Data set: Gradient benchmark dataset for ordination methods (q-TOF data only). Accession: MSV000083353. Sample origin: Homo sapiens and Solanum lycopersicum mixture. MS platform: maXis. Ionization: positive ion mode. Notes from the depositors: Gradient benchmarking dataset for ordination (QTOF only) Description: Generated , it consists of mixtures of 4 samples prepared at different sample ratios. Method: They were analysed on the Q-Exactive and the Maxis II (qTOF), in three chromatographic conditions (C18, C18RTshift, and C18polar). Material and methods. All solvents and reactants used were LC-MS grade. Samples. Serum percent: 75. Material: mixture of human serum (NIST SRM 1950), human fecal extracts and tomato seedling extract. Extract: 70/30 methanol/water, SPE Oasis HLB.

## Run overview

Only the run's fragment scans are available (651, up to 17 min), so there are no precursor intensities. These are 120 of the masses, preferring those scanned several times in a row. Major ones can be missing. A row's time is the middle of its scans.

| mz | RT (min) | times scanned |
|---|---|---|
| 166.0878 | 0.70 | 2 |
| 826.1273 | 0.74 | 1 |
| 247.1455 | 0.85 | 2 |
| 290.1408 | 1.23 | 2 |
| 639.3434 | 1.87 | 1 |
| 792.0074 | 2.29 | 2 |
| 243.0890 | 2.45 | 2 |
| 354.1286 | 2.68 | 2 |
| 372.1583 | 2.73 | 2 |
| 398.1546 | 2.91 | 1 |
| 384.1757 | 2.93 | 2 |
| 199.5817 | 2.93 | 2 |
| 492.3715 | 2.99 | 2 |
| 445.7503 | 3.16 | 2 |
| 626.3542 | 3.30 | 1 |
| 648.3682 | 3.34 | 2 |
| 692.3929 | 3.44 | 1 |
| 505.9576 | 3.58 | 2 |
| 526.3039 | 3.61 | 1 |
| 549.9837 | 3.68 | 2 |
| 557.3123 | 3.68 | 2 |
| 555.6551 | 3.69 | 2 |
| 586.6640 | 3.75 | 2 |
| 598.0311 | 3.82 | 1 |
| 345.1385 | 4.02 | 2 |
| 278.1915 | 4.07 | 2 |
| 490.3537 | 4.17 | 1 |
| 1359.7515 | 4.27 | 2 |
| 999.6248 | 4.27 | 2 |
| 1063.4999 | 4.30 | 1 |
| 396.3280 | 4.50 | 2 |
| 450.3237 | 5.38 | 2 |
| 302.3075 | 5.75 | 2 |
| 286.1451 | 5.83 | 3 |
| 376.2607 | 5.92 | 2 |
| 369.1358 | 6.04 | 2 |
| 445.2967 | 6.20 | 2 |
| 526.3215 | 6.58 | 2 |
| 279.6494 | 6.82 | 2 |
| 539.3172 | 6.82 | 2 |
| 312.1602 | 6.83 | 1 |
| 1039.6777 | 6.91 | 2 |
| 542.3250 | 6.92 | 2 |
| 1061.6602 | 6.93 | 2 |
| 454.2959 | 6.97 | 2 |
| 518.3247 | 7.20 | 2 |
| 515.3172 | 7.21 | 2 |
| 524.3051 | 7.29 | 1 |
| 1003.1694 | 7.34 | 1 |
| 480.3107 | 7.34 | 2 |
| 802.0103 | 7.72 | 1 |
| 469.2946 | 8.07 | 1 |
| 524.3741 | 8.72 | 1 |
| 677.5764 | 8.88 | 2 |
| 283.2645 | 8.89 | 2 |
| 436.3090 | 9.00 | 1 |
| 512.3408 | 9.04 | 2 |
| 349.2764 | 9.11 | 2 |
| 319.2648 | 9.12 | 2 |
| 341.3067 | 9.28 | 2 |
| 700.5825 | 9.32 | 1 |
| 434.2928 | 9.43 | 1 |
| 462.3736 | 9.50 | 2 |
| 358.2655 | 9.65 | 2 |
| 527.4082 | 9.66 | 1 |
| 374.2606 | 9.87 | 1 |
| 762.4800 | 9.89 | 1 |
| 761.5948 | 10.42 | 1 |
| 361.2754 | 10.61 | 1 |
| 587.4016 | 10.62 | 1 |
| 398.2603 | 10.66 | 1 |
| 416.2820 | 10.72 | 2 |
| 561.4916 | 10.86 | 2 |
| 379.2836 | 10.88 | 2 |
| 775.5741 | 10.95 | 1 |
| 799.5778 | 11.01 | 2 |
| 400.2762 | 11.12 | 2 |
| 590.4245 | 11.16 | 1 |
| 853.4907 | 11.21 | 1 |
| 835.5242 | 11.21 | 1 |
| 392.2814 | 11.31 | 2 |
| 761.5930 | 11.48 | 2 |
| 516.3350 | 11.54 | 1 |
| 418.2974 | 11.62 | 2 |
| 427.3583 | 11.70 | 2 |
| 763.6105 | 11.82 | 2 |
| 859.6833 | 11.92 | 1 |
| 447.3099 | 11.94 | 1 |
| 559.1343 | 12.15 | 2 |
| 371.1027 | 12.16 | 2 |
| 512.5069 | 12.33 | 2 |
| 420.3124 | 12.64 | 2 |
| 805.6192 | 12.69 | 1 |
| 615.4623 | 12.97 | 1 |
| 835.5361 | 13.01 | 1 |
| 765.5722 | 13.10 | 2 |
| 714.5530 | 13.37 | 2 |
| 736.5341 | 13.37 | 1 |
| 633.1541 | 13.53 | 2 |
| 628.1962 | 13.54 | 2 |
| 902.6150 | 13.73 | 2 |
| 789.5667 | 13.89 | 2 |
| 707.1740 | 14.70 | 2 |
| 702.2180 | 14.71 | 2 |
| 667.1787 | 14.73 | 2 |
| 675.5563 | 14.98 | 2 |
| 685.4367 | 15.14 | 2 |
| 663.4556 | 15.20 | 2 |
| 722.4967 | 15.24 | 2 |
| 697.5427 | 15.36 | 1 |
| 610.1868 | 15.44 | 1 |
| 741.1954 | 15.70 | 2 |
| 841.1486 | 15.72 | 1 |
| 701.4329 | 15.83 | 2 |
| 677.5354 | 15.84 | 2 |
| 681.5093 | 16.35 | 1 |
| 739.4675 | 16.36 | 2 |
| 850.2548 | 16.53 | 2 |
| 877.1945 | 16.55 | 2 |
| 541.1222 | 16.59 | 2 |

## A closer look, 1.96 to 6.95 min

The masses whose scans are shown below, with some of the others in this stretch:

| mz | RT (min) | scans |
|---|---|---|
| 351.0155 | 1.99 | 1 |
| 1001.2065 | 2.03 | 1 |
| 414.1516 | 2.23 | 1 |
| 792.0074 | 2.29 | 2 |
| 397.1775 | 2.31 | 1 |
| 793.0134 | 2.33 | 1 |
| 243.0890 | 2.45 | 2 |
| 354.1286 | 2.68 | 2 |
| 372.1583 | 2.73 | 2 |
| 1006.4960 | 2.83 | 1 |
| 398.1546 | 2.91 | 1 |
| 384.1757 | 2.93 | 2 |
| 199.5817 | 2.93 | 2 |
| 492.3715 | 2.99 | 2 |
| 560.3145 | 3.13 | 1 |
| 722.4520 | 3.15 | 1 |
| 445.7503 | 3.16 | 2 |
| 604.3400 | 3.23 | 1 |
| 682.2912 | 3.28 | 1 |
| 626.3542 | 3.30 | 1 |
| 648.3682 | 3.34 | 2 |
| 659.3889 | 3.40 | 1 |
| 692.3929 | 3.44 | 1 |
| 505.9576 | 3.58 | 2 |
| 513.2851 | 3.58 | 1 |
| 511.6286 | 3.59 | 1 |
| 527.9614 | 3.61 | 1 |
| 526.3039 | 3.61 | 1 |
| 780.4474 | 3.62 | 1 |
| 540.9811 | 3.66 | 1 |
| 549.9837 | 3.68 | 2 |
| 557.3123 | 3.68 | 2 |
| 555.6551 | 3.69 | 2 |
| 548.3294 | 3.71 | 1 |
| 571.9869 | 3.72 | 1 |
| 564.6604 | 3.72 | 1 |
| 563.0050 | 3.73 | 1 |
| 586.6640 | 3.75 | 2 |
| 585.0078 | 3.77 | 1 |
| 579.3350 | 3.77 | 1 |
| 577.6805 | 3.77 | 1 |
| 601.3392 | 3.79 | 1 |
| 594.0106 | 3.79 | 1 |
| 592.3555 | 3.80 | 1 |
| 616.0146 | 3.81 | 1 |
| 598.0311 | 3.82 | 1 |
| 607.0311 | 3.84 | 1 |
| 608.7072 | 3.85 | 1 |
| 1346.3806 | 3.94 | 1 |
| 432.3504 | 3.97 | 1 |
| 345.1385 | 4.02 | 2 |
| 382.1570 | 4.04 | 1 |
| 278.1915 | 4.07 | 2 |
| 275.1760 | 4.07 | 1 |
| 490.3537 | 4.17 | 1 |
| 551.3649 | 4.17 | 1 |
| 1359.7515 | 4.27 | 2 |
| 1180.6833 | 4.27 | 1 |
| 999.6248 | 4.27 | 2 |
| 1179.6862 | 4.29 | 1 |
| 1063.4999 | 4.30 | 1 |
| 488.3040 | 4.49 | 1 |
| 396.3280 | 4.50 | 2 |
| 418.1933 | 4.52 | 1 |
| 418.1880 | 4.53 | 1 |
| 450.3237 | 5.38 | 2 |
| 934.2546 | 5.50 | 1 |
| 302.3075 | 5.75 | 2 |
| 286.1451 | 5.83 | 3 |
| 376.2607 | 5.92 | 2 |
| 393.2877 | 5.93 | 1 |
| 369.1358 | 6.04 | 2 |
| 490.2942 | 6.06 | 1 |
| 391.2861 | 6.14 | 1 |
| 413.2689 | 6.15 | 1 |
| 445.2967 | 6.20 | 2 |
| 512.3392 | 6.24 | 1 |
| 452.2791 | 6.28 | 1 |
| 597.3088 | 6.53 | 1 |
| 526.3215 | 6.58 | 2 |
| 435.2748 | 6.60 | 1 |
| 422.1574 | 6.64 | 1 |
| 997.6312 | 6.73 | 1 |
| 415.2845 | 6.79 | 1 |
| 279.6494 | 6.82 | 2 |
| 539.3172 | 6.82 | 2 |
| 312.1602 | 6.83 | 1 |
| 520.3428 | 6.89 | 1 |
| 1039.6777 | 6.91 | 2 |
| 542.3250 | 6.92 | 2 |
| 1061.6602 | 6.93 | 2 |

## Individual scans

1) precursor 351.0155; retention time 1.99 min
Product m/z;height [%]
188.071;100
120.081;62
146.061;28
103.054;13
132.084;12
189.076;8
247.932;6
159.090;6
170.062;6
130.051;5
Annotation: By mass alone: 120.081 C8H10N+, 103.054 C8H7+.

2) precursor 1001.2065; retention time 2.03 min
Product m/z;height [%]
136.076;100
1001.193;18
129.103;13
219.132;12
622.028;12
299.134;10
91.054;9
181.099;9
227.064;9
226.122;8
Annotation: By mass alone: 136.076 C8H10NO+, 91.054 C7H7+.

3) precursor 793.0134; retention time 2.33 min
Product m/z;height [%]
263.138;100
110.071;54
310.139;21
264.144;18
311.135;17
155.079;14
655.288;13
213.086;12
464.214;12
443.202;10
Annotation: By mass alone: 110.071 C5H8N3+.

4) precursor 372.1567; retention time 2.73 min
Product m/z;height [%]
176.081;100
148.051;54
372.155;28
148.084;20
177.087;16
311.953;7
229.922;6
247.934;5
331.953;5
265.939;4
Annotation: Ranked ion formulas (unconfirmed): C19H22N3O5+ 0.20.

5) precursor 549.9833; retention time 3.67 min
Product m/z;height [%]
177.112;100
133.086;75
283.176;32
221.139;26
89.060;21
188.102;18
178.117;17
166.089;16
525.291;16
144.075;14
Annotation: By mass alone: 133.086 C6H13O3+, 89.060 C4H9O2+.

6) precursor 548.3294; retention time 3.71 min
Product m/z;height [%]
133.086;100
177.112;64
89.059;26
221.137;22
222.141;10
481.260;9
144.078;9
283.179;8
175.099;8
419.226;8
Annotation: Best ion formula, uncertain: C23H50NO13+. Confidence 0.58.
Ranked candidates for C23H46O13 [M+NH4]+: O=C(O)CCOCCOCCOCCOCCOCCOCCOCCOCCOCCOCCO (0.21); COC(=O)COCCOCCOCCOCCOCCOCCOCCOCCOCCOCCO (0.09); other (0.70)
Peak formulas, by exact mass: m/z 419.226 C20H35O9+; m/z 221.137 C10H21O5+; m/z 177.112 C8H17O4+; m/z 133.086 C6H13O3+; m/z 89.059 C4H9O2+

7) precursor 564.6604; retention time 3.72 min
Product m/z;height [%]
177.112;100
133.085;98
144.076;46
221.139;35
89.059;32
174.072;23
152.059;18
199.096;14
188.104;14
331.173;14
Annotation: By mass alone: 144.076 C5H10N3O2+, 89.059 C4H9O2+.

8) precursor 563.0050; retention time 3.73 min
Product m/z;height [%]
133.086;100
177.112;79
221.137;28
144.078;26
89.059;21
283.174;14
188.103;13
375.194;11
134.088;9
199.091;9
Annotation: By mass alone: 133.086 C6H13O3+, 89.059 C4H9O2+.

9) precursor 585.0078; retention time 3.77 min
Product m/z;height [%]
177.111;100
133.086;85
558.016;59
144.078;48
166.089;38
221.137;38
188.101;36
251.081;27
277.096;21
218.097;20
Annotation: By mass alone: 133.086 C6H13O3+.

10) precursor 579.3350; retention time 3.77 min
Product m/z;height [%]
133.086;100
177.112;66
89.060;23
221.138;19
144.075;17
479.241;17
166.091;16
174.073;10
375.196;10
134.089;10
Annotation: By mass alone: 133.086 C6H13O3+, 89.060 C4H9O2+.

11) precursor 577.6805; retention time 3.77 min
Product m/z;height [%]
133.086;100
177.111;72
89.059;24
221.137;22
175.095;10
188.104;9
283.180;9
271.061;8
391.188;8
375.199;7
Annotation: By mass alone: 133.086 C6H13O3+, 89.059 C4H9O2+.

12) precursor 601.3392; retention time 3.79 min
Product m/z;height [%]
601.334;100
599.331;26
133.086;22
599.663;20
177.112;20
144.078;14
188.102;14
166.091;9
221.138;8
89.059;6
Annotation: Best ion formula, uncertain: C33H46N4NaO5+. Another ion of the same compound would help confirm this. Confidence 0.72.
Peak formulas, by exact mass: m/z 601.334 C33H46N4NaO5+ precursor; m/z 188.102 C7H14N3O3+; m/z 144.078 C8H11NNa+

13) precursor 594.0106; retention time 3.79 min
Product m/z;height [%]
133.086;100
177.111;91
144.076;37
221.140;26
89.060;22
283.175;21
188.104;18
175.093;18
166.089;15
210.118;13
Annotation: By mass alone: 133.086 C6H13O3+, 89.060 C4H9O2+.

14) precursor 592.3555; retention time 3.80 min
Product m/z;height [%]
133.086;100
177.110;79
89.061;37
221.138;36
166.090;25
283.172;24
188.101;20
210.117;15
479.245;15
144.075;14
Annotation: By mass alone: 133.086 C6H13O3+.

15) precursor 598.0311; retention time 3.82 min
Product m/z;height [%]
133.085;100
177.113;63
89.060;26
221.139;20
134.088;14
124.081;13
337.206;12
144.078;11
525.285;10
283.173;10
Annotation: By mass alone: 89.060 C4H9O2+.

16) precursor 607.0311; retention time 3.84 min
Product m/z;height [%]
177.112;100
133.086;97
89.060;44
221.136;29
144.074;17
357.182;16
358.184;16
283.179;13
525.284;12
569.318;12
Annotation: By mass alone: 133.086 C6H13O3+, 89.060 C4H9O2+.

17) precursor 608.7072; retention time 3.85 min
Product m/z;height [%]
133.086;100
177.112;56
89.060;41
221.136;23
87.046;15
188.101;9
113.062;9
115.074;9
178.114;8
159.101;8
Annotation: By mass alone: 159.101 C8H15O3+, 133.086 C6H13O3+, 89.060 C4H9O2+.

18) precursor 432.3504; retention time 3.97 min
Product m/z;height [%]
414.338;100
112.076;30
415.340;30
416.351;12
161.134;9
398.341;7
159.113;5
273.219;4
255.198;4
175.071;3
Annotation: [M+H]+ of C27H45NO3; a weak lead is CC1CNC2C(C)C3C(CC4C5CCC6CC(O)CCC6(C)C5CCC43C)OC2(O)C1 or something close to it. Confidence 0.51. Likely class: Steroids and steroid derivatives.
Ranked candidates for C27H45NO3 [M+H]+: CC1CNC2C(C)C3C(CC4C5CCC6CC(O)CCC6(C)C5CCC43C)OC2(O)C1 (0.23); CC1CNC2(CC1O)OC1CC3C4CCC5CC(O)CCC5(C)C4CCC3(C)C1C2C (0.06); Peimine, CC1CCC2N(C1)CC1C3CC4C(CC(O)C5CC(O)CCC54C)C3CCC1C2(C)O (0.03); other (0.68)
Peak formulas, by exact mass: m/z 414.338 C27H44NO2+ loss of H2O; m/z 112.076 C6H10NO+

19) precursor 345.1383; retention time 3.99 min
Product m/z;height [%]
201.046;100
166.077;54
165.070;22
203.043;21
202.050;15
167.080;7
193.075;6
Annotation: Likely De(carboxymethoxy) cetirizine acetic acid, O=C(O)CN1CCN(C(c2ccccc2)c2ccc(Cl)cc2)CC1 (C19H21ClN2O2, [M+H]+). Confidence 0.78.
Ranked candidates for C19H21ClN2O2 [M+H]+: De(carboxymethoxy) cetirizine acetic acid, O=C(O)CN1CCN(C(c2ccccc2)c2ccc(Cl)cc2)CC1 (0.78); other (0.22)
Peak formulas, by exact mass: m/z 201.046 C13H10Cl+ from *C(c1ccccc1)c1ccc(Cl)cc1; m/z 193.075 C13H9N2+; m/z 166.077 C13H10+•; m/z 165.070 C13H9+

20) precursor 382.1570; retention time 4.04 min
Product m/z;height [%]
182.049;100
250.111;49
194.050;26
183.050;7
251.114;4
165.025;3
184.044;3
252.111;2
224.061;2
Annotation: Likely CSc1nc(NCC=C(C)C)c2ncn(C3OC(CO)C(O)C3O)c2n1 (C16H23N5O4S, [M+H]+). Confidence 0.77. Likely class: Purine nucleosides.
Ranked candidates for C16H23N5O4S [M+H]+: CSc1nc(NCC=C(C)C)c2ncn(C3OC(CO)C(O)C3O)c2n1 (0.77); other (0.23)
Peak formulas, by exact mass: m/z 250.111 C11H16N5S+ from *n1cnc2c(NCC=C(C)C)nc(SC)nc21; m/z 194.050 C7H8N5S+; m/z 182.049 C6H8N5S+

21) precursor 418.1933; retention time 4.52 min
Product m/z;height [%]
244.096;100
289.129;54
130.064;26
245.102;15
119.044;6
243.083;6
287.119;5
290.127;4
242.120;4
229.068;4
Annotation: By mass alone: 130.064 C9H8N+.

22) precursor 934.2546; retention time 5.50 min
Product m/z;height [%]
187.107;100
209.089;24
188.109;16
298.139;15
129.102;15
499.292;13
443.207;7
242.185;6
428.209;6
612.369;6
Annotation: By mass alone: 129.102 C6H13N2O+.

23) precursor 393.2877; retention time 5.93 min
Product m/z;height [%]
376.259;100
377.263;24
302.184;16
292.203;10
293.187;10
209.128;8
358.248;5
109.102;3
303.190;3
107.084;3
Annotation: [M+NH4]+ of C21H33N3O3; a weak lead is CC(C)(C)C(=O)Nc1cc(NC(=O)C(C)(C)C)cc(NC(=O)C(C)(C)C)c1 or something close to it. Confidence 0.52.
Ranked candidates for C21H33N3O3 [M+NH4]+: CC(C)(C)C(=O)Nc1cc(NC(=O)C(C)(C)C)cc(NC(=O)C(C)(C)C)c1 (0.39); N-[3,5-bis(2-methylbutanoylamino)phenyl]-2-methylbutanamide, CCC(C)C(=O)Nc1cc(NC(=O)C(C)CC)cc(NC(=O)C(C)CC)c1 (0.05); other (0.56)
Peak formulas, by exact mass: m/z 376.259 C21H34N3O3+ loss of NH3; m/z 358.248 C21H32N3O2+ loss of H2O + NH3; m/z 293.187 C16H25N2O3+; m/z 209.128 C11H17N2O2+

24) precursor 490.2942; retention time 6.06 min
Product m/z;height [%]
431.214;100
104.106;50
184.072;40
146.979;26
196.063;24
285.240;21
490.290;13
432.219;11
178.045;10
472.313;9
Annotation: [M+Na]+ of C22H46NO7P. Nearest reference: LPC 14:0; the fit is partial. Branching and the place of the chain on the backbone are not determined.
Peak formulas, by exact mass: m/z 490.290 C22H46NNaO7P+ precursor; m/z 431.214 C19H37NaO7P+ loss of C3H9N; m/z 104.106 C5H14NO+

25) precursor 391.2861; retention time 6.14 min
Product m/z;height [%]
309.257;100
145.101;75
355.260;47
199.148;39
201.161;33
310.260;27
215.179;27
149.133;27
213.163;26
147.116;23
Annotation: C24H38O4, seen as [M+H]+. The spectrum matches 12-Ketolithocholic acid, CC(CCC(=O)O)C1CCC2C3CCC4CC(O)CCC4(C)C3CC(=O)C12C (MSI level 2). Stereochemistry is not determined.
Peak formulas, by exact mass: m/z 309.257 C23H33+; m/z 215.179 C16H23+; m/z 213.163 C16H21+; m/z 199.148 C15H19+; m/z 149.133 C11H17+; m/z 147.116 C11H15+; m/z 145.101 C11H13+

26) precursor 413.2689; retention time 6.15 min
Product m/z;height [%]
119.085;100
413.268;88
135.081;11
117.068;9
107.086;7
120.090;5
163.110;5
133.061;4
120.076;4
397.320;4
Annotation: Comes out with scan 25, and the two masses fit one molecule, C24H38O4, as [M+H]+ there and [M+Na]+ here. From this scan alone: [M+Na]+ of C24H38O4; a weak lead is 7alpha-hydroxy-3-oxo-5beta-cholan-24-oate, CC(CCC(=O)O)C1CCC2C3C(O)CC4CC(=O)CCC4(C)C3CCC12C or something close to it. Confidence 0.54.
Ranked candidates for C24H38O4 [M+Na]+: 7alpha-hydroxy-3-oxo-5beta-cholan-24-oate, CC(CCC(=O)O)C1CCC2C3C(O)CC4CC(=O)CCC4(C)C3CCC12C (0.26); CC(CCC(=O)O)C1CCC2C3CC(=O)C4CC(O)CCC4(C)C3CCC12C (0.17); Apocholic acid, CC(CCC(=O)O)C1CCC2=C3CCC4CC(O)CCC4(C)C3CC(O)C21C (0.13); 3beta-Hydroxy-11-oxo-5beta-cholan-24-oic Acid, CC(CCC(=O)O)C1CCC2C3CCC4CC(O)CCC4(C)C3C(=O)CC12C (0.07); other (0.37)
Peak formulas, by exact mass: m/z 413.268 C24H38NaO4+ precursor; m/z 163.110 C11H15O+; m/z 135.081 C9H11O+; m/z 133.061 C7H10NaO+; m/z 119.085 C9H11+; m/z 107.086 C8H11+

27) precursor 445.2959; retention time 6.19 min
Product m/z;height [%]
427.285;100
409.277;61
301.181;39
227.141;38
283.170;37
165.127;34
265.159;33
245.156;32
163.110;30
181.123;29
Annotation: Ion formula C27H41O5+; adduct and structure open. This scan alone may not settle the call.

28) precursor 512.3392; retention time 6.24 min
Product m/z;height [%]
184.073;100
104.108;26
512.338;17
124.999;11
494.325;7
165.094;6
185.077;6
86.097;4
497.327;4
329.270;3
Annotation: Tentatively the lipid LPC 16:0;O (C24H50NO8P, [M+H]+). Confidence 0.80.
Peak formulas, by exact mass: m/z 512.338 C24H51NO8P+ precursor; m/z 494.325 C24H49NO7P+ loss of H2O; m/z 184.073 C5H15NO4P+; m/z 124.999 C2H6O4P+; m/z 86.097 C5H12N+

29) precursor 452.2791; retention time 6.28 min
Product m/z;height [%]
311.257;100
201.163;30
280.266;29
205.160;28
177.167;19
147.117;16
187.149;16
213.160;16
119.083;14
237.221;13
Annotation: Best ion formula, uncertain: C21H43NO7P+. Confidence 0.76. Likely class: Glycerophospholipids.
Peak formulas, by exact mass: m/z 311.257 C19H35O3+; m/z 237.221 C16H29O+; m/z 201.163 C15H21+; m/z 147.117 C11H15+

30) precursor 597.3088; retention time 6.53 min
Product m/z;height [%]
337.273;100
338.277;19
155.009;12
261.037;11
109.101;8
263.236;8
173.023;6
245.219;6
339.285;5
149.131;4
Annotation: Tentatively the lipid LPI 18:2 (C27H49O12P, [M+H]+). Confidence 0.58.
Peak formulas, by exact mass: m/z 337.273 C21H37O3+; m/z 263.236 C18H31O+; m/z 261.037 C6H14O9P+; m/z 155.009 C3H8O5P+; m/z 149.131 C11H17+; m/z 109.101 C8H13+

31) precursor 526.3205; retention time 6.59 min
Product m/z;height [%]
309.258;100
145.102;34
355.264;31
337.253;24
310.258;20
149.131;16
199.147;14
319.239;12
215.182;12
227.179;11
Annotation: C28H48NO6S+ fits the precursor's mass; [M+H]+ of C28H47NO6S. Structure not assigned.
Peak formulas, by exact mass: m/z 355.264 C24H35O2+; m/z 309.258 C23H33+; m/z 227.179 C17H23+; m/z 215.182 C13H27S+; m/z 199.147 C15H19+; m/z 145.102 C11H13+

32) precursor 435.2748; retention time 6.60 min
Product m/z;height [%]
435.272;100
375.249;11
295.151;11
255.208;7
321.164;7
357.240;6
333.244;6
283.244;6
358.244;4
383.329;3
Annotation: Best ion formula, uncertain: C23H40NaO6+.

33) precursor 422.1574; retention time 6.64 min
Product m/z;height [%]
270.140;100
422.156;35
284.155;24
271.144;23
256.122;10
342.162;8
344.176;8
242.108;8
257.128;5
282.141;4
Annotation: [M+H]+ of C20H24FN3O4S; a weak lead is CC(C)c1nc(N(C)S(C)(=O)=O)nc(-c2ccc(F)cc2)c1C=CC1OCCO1 or something close to it. Confidence 0.52.
Peak formulas, by exact mass: m/z 422.156 C20H25FN3O4S+ precursor; m/z 344.176 C19H23FN3O2+ loss of CH2O2S; m/z 284.155 C17H19FN3+; m/z 270.140 C16H17FN3+; m/z 242.108 C14H13FN3+

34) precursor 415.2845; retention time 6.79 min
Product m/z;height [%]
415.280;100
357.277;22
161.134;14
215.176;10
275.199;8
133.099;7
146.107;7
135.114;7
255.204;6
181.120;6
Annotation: C24H40NaO4+; most likely C24H40O4 as [M+Na]+. No structure assigned. Confidence 0.77. Likely class: Steroids and steroid derivatives.
Ranked candidates for C24H40O4 [M+Na]+: Deoxycholic acid, CC(CCC(=O)O)C1CCC2C3CCC4CC(O)CCC4(C)C3CC(O)C12C (0.07); ChenoDeoxyCholic acid, CC(CCC(=O)O)C1CCC2C3C(O)CC4CC(O)CCC4(C)C3CCC12C (0.06); Hyodeoxycholic acid, CC(CCC(=O)O)C1CCC2C3CC(O)C4CC(O)CCC4(C)C3CCC12C (0.04); 1beta,3alpha-Dihydroxy-5beta-cholan-24-oic Acid, CC(CCC(=O)O)C1CCC2C3CCC4CC(O)CC(O)C4(C)C3CCC12C (0.03); other (0.80)
Peak formulas, by exact mass: m/z 415.280 C24H40NaO4+ precursor; m/z 181.120 C9H18NaO2+

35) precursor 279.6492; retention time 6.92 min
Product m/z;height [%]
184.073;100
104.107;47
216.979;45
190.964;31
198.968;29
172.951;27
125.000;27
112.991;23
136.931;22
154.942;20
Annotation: No annotation.

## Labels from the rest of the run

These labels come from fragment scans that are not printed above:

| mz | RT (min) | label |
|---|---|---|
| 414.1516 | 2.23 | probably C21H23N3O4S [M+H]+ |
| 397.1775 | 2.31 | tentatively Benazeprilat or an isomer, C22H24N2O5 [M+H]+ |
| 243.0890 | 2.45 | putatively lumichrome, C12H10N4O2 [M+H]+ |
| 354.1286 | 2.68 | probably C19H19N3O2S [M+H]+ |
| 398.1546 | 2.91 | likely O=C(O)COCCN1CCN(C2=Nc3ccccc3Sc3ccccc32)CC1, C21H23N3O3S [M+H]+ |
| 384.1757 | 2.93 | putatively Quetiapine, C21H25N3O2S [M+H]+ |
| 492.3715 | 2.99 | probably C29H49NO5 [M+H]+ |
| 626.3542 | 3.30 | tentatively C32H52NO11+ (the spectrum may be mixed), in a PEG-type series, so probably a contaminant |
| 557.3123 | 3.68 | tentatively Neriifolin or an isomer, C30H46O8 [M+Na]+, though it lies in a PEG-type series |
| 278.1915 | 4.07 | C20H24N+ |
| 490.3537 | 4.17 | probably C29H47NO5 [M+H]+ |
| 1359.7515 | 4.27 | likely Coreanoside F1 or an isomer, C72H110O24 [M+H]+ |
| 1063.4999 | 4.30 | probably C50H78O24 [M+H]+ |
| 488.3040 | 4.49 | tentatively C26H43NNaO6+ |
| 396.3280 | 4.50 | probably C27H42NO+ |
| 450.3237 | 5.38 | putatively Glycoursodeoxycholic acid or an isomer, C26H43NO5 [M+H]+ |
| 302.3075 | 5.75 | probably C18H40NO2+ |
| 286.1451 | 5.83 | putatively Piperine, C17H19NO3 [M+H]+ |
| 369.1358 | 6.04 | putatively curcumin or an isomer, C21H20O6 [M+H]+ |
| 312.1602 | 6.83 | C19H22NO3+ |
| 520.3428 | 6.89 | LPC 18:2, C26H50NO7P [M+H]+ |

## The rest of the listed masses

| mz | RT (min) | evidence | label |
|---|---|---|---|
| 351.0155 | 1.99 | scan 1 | unassigned |
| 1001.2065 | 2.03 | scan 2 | unassigned |
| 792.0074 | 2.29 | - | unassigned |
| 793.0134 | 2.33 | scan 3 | unassigned |
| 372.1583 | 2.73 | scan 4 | unassigned |
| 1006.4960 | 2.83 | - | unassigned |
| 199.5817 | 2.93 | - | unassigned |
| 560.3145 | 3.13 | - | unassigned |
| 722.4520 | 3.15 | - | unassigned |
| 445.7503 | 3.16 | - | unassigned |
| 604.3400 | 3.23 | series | probably an ethoxylated polymer, one of a series with steps of C2H4O |
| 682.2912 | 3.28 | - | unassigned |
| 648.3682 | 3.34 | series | probably an ethoxylated polymer, one of a series with steps of C2H4O |
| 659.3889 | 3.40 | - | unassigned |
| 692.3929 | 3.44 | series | probably an ethoxylated polymer, one of a series with steps of C2H4O |
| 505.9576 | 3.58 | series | probably an ethoxylated polymer, one of a series with steps of C2H4O |
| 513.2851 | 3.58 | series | probably an ethoxylated polymer, one of a series with steps of C2H4O |
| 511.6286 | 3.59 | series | probably an ethoxylated polymer, one of a series with steps of C2H4O |
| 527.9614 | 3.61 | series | probably an ethoxylated polymer, one of a series with steps of C2H4O |
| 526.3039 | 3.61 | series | probably an ethoxylated polymer, one of a series with steps of C2H4O |
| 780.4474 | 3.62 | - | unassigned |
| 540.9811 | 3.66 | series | probably an ethoxylated polymer, one of a series with steps of C2H4O |
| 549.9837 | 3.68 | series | probably an ethoxylated polymer, one of a series with steps of C2H4O |
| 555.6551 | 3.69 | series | probably an ethoxylated polymer, one of a series with steps of C2H4O |
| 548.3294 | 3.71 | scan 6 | tentatively C23H50NO13+, in a PEG-type series, so probably a contaminant |
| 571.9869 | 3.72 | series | probably an ethoxylated polymer, one of a series with steps of C2H4O |
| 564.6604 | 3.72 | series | probably an ethoxylated polymer, one of a series with steps of C2H4O |
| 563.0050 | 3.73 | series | probably an ethoxylated polymer, one of a series with steps of C2H4O |
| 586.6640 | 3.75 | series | probably an ethoxylated polymer, one of a series with steps of C2H4O |
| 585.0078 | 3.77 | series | probably an ethoxylated polymer, one of a series with steps of C2H4O |
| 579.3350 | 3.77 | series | probably an ethoxylated polymer, one of a series with steps of C2H4O |
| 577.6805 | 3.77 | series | probably an ethoxylated polymer, one of a series with steps of C2H4O |
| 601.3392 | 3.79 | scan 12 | tentatively C33H46N4NaO5+ |
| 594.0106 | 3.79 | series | probably an ethoxylated polymer, one of a series with steps of C2H4O |
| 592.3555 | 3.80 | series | probably an ethoxylated polymer, one of a series with steps of C2H4O |
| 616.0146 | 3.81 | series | probably an ethoxylated polymer, one of a series with steps of C2H4O |
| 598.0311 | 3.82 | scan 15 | unassigned |
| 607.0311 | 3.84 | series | probably an ethoxylated polymer, one of a series with steps of C2H4O |
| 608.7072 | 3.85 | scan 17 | unassigned |
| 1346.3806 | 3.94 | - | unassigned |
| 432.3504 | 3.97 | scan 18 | tentatively CC1CNC2C(C)C3C(CC4C5CCC6CC(O)CCC6(C)C5CCC43C)OC2(O)C1 or an isomer, C27H45NO3 [M+H]+ |
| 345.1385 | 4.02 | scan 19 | likely De(carboxymethoxy) cetirizine acetic acid, C19H21ClN2O2 [M+H]+ |
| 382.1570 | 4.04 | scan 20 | likely CSc1nc(NCC=C(C)C)c2ncn(C3OC(CO)C(O)C3O)c2n1, C16H23N5O4S [M+H]+ |
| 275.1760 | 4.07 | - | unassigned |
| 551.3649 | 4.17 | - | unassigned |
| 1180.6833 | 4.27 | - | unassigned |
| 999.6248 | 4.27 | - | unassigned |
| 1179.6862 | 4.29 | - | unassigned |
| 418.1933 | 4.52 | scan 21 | unassigned |
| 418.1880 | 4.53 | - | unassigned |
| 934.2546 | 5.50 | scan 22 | unassigned |
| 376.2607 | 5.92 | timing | probably [M+H]+ of the molecule that gives 393.2877 (C21H33N3O3), usually a lab contaminant |
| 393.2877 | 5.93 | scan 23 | tentatively CC(C)(C)C(=O)Nc1cc(NC(=O)C(C)(C)C)cc(NC(=O)C(C)(C)C)c1 or an isomer, C21H33N3O3 [M+NH4]+, usually a lab contaminant |
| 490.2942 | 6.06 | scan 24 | tentatively LPC 14:0 or an isomer, C22H46NO7P [M+Na]+ |
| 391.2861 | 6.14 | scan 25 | putatively 12-Ketolithocholic acid, C24H38O4 [M+H]+ |
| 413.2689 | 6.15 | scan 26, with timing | tentatively 7alpha-hydroxy-3-oxo-5beta-cholan-24-oate or an isomer, C24H38O4 [M+Na]+, though it may just be [M+Na]+ of the molecule that gives 391.2861 (putatively 12-Ketolithocholic acid) |
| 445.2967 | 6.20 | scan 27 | probably C27H41O5+ |
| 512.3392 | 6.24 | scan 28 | tentatively LPC 16:0;O, C24H50NO8P [M+H]+ |
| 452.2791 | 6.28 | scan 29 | tentatively C21H43NO7P+ |
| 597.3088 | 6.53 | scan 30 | tentatively LPI 18:2, C27H49O12P [M+H]+ |
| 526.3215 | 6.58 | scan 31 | probably C28H47NO6S [M+H]+ |
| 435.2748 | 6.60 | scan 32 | tentatively C23H40NaO6+ |
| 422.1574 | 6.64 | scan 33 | tentatively CC(C)c1nc(N(C)S(C)(=O)=O)nc(-c2ccc(F)cc2)c1C=CC1OCCO1 or an isomer, C20H24FN3O4S [M+H]+ |
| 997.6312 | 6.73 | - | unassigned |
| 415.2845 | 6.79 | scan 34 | probably C24H40O4 [M+Na]+ |
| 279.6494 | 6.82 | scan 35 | unassigned |
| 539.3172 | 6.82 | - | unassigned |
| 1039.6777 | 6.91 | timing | probably [2M+H]+ of the molecule that gives 520.3428 (LPC 18:2) |
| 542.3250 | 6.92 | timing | probably [M+Na]+ of the molecule that gives 520.3428 (LPC 18:2) |
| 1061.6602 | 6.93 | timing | probably [2M+Na]+ of the molecule that gives 520.3428 (LPC 18:2) |

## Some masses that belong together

- At 5.93 min, 2 masses probably come from one molecule, tentatively CC(C)(C)C(=O)Nc1cc(NC(=O)C(C)(C)C)cc(NC(=O)C(C)(C)C)c1 or an isomer (C21H33N3O3), usually a lab contaminant: 393.2877 [M+NH4]+ and 376.2607 [M+H]+.
- At 6.89 min, 4 masses probably come from one molecule, LPC 18:2 (C26H50NO7P): 520.3428 [M+H]+, 542.3250 [M+Na]+, 1039.6777 [2M+H]+ and 1061.6602 [2M+Na]+.